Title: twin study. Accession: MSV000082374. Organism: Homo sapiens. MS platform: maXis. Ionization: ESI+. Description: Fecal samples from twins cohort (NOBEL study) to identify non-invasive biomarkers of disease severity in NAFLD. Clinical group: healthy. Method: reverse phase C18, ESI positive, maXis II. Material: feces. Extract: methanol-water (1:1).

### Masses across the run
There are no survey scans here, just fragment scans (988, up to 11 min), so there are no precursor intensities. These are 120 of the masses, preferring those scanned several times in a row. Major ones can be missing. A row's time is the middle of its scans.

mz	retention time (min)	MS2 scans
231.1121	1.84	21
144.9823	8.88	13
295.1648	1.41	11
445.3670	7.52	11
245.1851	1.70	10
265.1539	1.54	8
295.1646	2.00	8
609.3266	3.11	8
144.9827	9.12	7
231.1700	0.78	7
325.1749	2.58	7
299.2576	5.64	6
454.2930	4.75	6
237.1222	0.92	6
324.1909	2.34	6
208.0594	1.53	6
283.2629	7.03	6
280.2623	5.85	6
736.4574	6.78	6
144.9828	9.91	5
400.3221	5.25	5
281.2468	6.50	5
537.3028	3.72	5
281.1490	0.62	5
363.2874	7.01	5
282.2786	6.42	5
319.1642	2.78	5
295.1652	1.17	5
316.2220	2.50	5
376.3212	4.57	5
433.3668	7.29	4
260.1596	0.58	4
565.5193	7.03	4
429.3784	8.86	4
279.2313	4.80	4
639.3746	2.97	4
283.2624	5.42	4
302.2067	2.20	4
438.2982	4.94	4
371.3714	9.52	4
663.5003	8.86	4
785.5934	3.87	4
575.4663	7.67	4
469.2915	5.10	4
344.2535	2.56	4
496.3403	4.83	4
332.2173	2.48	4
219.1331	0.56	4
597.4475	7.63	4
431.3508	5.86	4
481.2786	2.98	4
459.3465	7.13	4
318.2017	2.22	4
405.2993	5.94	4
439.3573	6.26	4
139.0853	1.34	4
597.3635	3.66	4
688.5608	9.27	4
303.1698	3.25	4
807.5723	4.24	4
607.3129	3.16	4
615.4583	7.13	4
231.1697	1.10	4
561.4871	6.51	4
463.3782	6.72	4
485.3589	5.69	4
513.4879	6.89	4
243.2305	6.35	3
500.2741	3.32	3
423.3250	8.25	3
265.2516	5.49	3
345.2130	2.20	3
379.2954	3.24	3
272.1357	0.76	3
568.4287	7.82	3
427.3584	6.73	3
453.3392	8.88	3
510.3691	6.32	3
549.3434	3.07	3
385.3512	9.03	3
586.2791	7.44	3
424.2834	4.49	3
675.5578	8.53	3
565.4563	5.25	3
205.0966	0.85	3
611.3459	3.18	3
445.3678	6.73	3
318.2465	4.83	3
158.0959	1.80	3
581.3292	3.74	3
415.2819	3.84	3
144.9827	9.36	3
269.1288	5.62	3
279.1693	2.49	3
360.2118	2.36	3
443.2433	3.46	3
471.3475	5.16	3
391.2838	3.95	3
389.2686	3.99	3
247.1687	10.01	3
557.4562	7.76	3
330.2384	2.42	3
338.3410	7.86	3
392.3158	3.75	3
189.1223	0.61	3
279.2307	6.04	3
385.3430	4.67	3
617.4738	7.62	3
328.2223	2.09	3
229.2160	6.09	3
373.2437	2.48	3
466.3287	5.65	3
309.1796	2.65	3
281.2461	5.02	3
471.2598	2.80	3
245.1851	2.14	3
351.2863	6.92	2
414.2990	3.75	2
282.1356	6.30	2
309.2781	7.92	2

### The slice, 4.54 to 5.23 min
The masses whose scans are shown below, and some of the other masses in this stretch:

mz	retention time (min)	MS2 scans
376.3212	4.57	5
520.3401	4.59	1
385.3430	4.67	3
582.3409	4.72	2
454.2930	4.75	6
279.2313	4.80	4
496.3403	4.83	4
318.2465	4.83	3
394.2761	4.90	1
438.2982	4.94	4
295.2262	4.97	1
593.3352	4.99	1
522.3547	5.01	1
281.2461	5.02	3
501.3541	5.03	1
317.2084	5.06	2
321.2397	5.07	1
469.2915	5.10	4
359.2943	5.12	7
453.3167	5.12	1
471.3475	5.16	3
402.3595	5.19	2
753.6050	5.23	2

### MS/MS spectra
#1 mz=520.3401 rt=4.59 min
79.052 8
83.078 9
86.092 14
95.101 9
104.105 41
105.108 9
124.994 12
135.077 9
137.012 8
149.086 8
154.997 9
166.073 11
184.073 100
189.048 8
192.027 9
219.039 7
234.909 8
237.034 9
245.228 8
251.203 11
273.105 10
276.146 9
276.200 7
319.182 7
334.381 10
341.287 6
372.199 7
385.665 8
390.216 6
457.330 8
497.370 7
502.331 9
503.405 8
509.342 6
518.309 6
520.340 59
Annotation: Tentatively the lipid LPC 18:2 (C26H50NO7P, [M+H]+). Estimated probability 0.58.
Peak assignments: 219.039 = C8H12O5P+; 520.340 = C26H51NO7P+ precursor

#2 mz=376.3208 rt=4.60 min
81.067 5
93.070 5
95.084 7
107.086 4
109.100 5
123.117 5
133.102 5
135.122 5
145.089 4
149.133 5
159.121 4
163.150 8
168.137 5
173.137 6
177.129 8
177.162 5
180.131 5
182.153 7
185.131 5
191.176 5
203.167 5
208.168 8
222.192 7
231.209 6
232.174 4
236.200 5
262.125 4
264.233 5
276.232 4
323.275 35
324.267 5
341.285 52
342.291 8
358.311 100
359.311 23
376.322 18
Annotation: The ion is C24H42NO2+. A better scan would help confirm this.

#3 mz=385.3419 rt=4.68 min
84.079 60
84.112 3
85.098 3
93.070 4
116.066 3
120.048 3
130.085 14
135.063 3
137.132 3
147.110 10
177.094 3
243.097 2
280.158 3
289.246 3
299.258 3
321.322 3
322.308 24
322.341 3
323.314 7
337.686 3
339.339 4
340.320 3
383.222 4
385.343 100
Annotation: The ion is C22H45N2O3+. A better scan would help confirm this.

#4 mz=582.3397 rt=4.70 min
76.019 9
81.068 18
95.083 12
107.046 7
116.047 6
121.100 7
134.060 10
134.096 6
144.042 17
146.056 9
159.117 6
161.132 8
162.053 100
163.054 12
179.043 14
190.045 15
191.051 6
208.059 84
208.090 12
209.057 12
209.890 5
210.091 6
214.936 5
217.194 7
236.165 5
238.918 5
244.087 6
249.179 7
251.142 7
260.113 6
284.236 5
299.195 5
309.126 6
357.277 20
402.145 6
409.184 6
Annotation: By mass alone: 161.132 C12H17+, 159.117 C12H15+, 134.096 C9H12N+, 121.100 C9H13+. No formula scored well. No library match.

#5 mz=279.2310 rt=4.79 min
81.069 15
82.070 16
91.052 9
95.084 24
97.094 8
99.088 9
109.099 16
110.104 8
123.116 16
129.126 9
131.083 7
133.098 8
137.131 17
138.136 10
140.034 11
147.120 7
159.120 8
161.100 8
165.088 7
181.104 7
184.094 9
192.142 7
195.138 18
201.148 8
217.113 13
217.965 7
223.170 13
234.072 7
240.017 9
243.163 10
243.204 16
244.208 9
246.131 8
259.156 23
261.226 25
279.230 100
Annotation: Ion formula probably C18H31O2+.

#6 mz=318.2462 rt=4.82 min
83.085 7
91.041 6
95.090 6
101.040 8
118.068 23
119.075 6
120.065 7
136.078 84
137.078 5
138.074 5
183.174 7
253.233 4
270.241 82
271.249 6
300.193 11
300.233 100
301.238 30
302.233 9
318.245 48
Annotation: Ion formula probably C17H36NO2S+. Estimated probability 0.53.
Peak assignments: 83.085 = C6H11+; 101.040 = C5H9S+; 118.068 = C5H12NS+; 136.078 = C5H14NOS+ loss of C12H22O; 183.174 = C12H23O+ loss of C5H13NOS; 270.241 = C16H32NO2+ loss of CH4S; 300.233 = C17H34NOS+ loss of H2O; 318.245 = C17H36NO2S+ precursor

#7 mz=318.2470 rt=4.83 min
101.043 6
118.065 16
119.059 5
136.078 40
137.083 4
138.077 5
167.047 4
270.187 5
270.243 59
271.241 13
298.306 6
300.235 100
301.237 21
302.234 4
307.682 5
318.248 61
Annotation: Mass differences fit H2O to 300.235, CH4S to 270.243. By mass alone: 118.065 C8H8N+. No formula scored well. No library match.

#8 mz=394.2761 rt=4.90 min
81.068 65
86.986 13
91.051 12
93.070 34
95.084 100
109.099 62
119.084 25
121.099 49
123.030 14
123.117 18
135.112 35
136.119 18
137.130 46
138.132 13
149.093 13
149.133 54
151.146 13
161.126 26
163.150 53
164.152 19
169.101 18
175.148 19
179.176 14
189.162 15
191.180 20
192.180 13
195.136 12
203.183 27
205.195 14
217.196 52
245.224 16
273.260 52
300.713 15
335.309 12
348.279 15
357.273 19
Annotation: Ion formula probably C23H40NO2S+. Estimated probability 0.59.
Candidates for C23H39NO2S [M+H]+, with the chance of each: 0.39 S-geranylgeranyl-cysteine, CC(C)=CCCC(C)=CCCC(C)=CCCC(C)=CCSCC(N)C(=O)O; 0.61 none of these
Peak assignments: 81.068 = C6H9+; 93.070 = C7H9+; 95.084 = C7H11+; 109.099 = C8H13+; 119.084 = C9H11+; 121.099 = C9H13+; 123.117 = C9H15+; 137.130 = C10H17+; 151.146 = C11H19+; 169.101 = C13H13+; 175.148 = C13H19+; 189.162 = C14H21+; 195.136 = C12H19O2+ loss of C11H21NS; 205.195 = C15H25+ loss of C8H15NO2S; 217.196 = C13H29S+ loss of C10H11NO2; 245.224 = C18H29+ loss of C5H11NO2S; 273.260 = C17H37S+ loss of C6H3NO2

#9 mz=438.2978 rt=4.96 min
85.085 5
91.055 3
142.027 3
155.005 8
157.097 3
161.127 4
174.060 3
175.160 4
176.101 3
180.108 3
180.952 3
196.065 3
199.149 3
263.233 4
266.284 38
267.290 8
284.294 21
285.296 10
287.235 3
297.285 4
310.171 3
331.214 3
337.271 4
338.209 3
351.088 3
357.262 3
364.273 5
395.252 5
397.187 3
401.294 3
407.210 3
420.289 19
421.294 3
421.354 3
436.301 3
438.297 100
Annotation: Ion formula probably C21H45NO6P+. Estimated probability 0.55.
Peak assignments: 91.055 = C7H7+; 263.233 = C18H31O+; 266.284 = C18H36N+ loss of C3H9O6P; 284.294 = C18H38NO+ loss of C3H7O5P; 287.235 = C20H31O+; 337.271 = C21H37O3+; 338.209 = C15H33NO5P+ loss of C6H12O; 395.252 = C19H40O6P+ loss of C2H5N; 438.297 = C21H45NO6P+ precursor

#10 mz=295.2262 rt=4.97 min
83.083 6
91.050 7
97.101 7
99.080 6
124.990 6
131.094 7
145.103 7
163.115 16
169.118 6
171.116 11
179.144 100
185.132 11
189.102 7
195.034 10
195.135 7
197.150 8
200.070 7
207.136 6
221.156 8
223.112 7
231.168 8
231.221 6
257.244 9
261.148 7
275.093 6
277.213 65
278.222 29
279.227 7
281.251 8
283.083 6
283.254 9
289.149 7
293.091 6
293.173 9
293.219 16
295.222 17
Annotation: The ion is C18H31O3+.

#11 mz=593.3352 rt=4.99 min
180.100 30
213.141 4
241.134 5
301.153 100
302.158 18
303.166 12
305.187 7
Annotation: C33H45N4O6+; most likely C33H44N4O6 as [M+H]+. No structure assigned. A better scan would help confirm this. Estimated probability 0.78.
Candidates for C33H44N4O6 [M+H]+, with the chance of each: 0.24 CCC1=C(C)C(Cc2[nH]c(Cc3[nH]c(CC4NC(=O)C(C)C4CC)c(C)c3CCC(=O)O)c(CCC(=O)O)c2C)=NC1=O; 0.04 CCC1=C(C)C(Cc2[nH]c(Cc3[nH]c(CC4NC(=O)C(CC)=C4C)c(C)c3CCC(=O)O)c(CCC(=O)O)c2C)NC1=O; 0.72 none of these
Peak assignments: 180.100 = C10H14NO2+; 241.134 = C15H17N2O+; 301.153 = C17H21N2O3+; 305.187 = C22H25O+

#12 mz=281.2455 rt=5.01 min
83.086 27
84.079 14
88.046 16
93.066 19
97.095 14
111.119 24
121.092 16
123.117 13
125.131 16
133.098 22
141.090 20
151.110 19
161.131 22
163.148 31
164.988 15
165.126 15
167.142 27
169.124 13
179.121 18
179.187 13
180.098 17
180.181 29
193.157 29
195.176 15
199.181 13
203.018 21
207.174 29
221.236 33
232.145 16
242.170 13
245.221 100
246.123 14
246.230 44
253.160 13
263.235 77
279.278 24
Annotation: Mass differences fit H2O to 263.235. By mass alone: 125.131 C9H17+, 123.117 C9H15+, 83.086 C6H11+. No formula scored well. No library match.

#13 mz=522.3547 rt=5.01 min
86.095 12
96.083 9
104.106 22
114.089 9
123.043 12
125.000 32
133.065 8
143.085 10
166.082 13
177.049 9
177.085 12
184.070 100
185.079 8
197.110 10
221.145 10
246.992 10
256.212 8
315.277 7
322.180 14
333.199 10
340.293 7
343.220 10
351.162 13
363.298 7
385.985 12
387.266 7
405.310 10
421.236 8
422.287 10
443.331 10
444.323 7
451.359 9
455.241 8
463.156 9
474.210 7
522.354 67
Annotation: The ion is C26H53NO7P+.

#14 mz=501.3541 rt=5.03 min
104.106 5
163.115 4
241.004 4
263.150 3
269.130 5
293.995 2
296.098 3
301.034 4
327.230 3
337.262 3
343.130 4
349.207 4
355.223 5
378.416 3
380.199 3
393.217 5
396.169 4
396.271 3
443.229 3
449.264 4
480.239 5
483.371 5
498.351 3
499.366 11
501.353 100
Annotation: Ion formula probably C29H50NaO5+. This ion alone may not settle the call.

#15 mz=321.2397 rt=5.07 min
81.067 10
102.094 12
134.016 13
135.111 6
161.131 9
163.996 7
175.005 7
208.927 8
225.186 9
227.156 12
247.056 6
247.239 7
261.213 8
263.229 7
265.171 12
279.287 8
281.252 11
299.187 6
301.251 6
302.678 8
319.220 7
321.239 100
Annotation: Ion formula probably C18H34NaO3+. A better scan would help confirm this.

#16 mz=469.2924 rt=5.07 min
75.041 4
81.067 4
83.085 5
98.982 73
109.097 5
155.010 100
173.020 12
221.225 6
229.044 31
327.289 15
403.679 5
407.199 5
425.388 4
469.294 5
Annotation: Tentatively the lipid LPG O-16:1 (C22H45O8P, [M+H]+). Estimated probability 0.65.
Peak assignments: 83.085 = C6H11+; 98.982 = H4O4P+; 155.010 = C3H8O5P+; 173.020 = C3H10O6P+; 221.225 = C16H29+; 229.044 = C6H14O7P+; 327.289 = C20H39O3+ loss of C2H7O5P; 469.294 = C22H46O8P+ precursor

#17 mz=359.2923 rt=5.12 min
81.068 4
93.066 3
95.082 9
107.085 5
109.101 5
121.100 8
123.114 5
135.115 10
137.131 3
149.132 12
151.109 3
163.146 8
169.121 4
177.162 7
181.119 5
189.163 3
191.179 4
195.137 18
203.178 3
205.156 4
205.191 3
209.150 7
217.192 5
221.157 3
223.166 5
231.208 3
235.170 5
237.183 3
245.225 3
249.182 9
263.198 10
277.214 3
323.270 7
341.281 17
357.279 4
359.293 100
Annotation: Tentatively Lithocholic acid, CC(CCC(=O)O)C1CCC2C3CCC4CC(O)CCC4(C)C3CCC12C (C24H40O3, [M+H-H2O]+). Estimated probability 0.52. Class: Steroids and steroid derivatives.
Candidates for C24H40O3 [M+H-H2O]+, with the chance of each: 0.52 Lithocholic acid, CC(CCC(=O)O)C1CCC2C3CCC4CC(O)CCC4(C)C3CCC12C; 0.04 CC(CCC(=O)O)C1CCC2C3CCC4(O)CCCCC4(C)C3CCC12C; 0.04 CC(CCC(=O)O)C1CCC2C3CCC4CCCC(O)C4(C)C3CCC12C; 0.40 none of these
Peak assignments: 81.068 = C6H9+; 107.085 = C8H11+; 109.101 = C8H13+; 121.100 = C9H13+; 135.115 = C10H15+; 137.131 = C10H17+; 149.132 = C11H17+; 151.109 = C10H15O+; 163.146 = C12H19+ loss of C12H20O2; 169.121 = C10H17O2+ loss of C14H22; 177.162 = C13H21+ loss of C11H18O2; 189.163 = C14H21+ loss of C10H18O2; 191.179 = C14H23+ loss of C10H16O2; 195.137 = C12H19O2+ loss of C12H20; 203.178 = C15H23+ loss of C9H16O2; 205.156 = C14H21O+ loss of C10H18O; 217.192 = C16H25+ loss of C8H14O2; 223.166 = C14H23O2+ loss of C10H16; 231.208 = C17H27+ loss of C7H12O2; 237.183 = C15H25O2+ loss of C9H14; 245.225 = C18H29+ loss of C6H10O2; 249.182 = C16H25O2+ loss of C8H14; 263.198 = C17H27O2+ loss of C7H12; 277.214 = C18H29O2+ loss of C6H10; 323.270 = C24H35+ loss of 2 H2O; 341.281 = C24H37O+ loss of H2O; 359.293 = C24H39O2+ precursor

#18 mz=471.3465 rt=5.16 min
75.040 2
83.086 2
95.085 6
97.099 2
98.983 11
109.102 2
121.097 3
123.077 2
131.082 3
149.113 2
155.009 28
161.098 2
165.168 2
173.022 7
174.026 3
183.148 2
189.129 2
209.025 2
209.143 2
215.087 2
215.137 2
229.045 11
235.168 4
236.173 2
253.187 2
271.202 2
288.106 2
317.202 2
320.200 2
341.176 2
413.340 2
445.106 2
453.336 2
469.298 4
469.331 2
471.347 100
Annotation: The ion is C30H47O4+. A better scan would help confirm this.

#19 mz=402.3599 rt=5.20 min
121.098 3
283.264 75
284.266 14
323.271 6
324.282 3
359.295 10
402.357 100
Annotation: Ion formula probably C23H48NO4+. A better scan would help confirm this.

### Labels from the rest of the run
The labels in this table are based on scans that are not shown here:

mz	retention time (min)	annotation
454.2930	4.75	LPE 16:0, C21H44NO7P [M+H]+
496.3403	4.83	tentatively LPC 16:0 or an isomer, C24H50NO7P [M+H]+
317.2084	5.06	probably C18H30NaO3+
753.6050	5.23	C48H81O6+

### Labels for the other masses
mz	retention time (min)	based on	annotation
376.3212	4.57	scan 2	probably C24H42NO2+
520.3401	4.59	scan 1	tentatively LPC 18:2, C26H50NO7P [M+H]+
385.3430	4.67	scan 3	probably C22H45N2O3+
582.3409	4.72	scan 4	unknown
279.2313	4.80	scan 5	tentatively C18H31O2+
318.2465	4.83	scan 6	tentatively C17H36NO2S+
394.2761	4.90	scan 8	tentatively C23H40NO2S+
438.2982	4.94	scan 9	tentatively C21H45NO6P+
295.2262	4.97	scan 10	probably C18H31O3+
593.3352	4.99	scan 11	probably C33H44N4O6 [M+H]+
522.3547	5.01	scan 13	probably C26H53NO7P+
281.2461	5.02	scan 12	unknown
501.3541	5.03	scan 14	tentatively C29H50NaO5+
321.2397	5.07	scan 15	tentatively C18H34NaO3+
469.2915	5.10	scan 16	tentatively LPG O-16:1, C22H45O8P [M+H]+
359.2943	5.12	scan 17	tentatively Lithocholic acid, C24H40O3 [M+H-H2O]+
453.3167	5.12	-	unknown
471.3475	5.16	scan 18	probably C30H47O4+
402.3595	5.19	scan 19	tentatively C23H48NO4+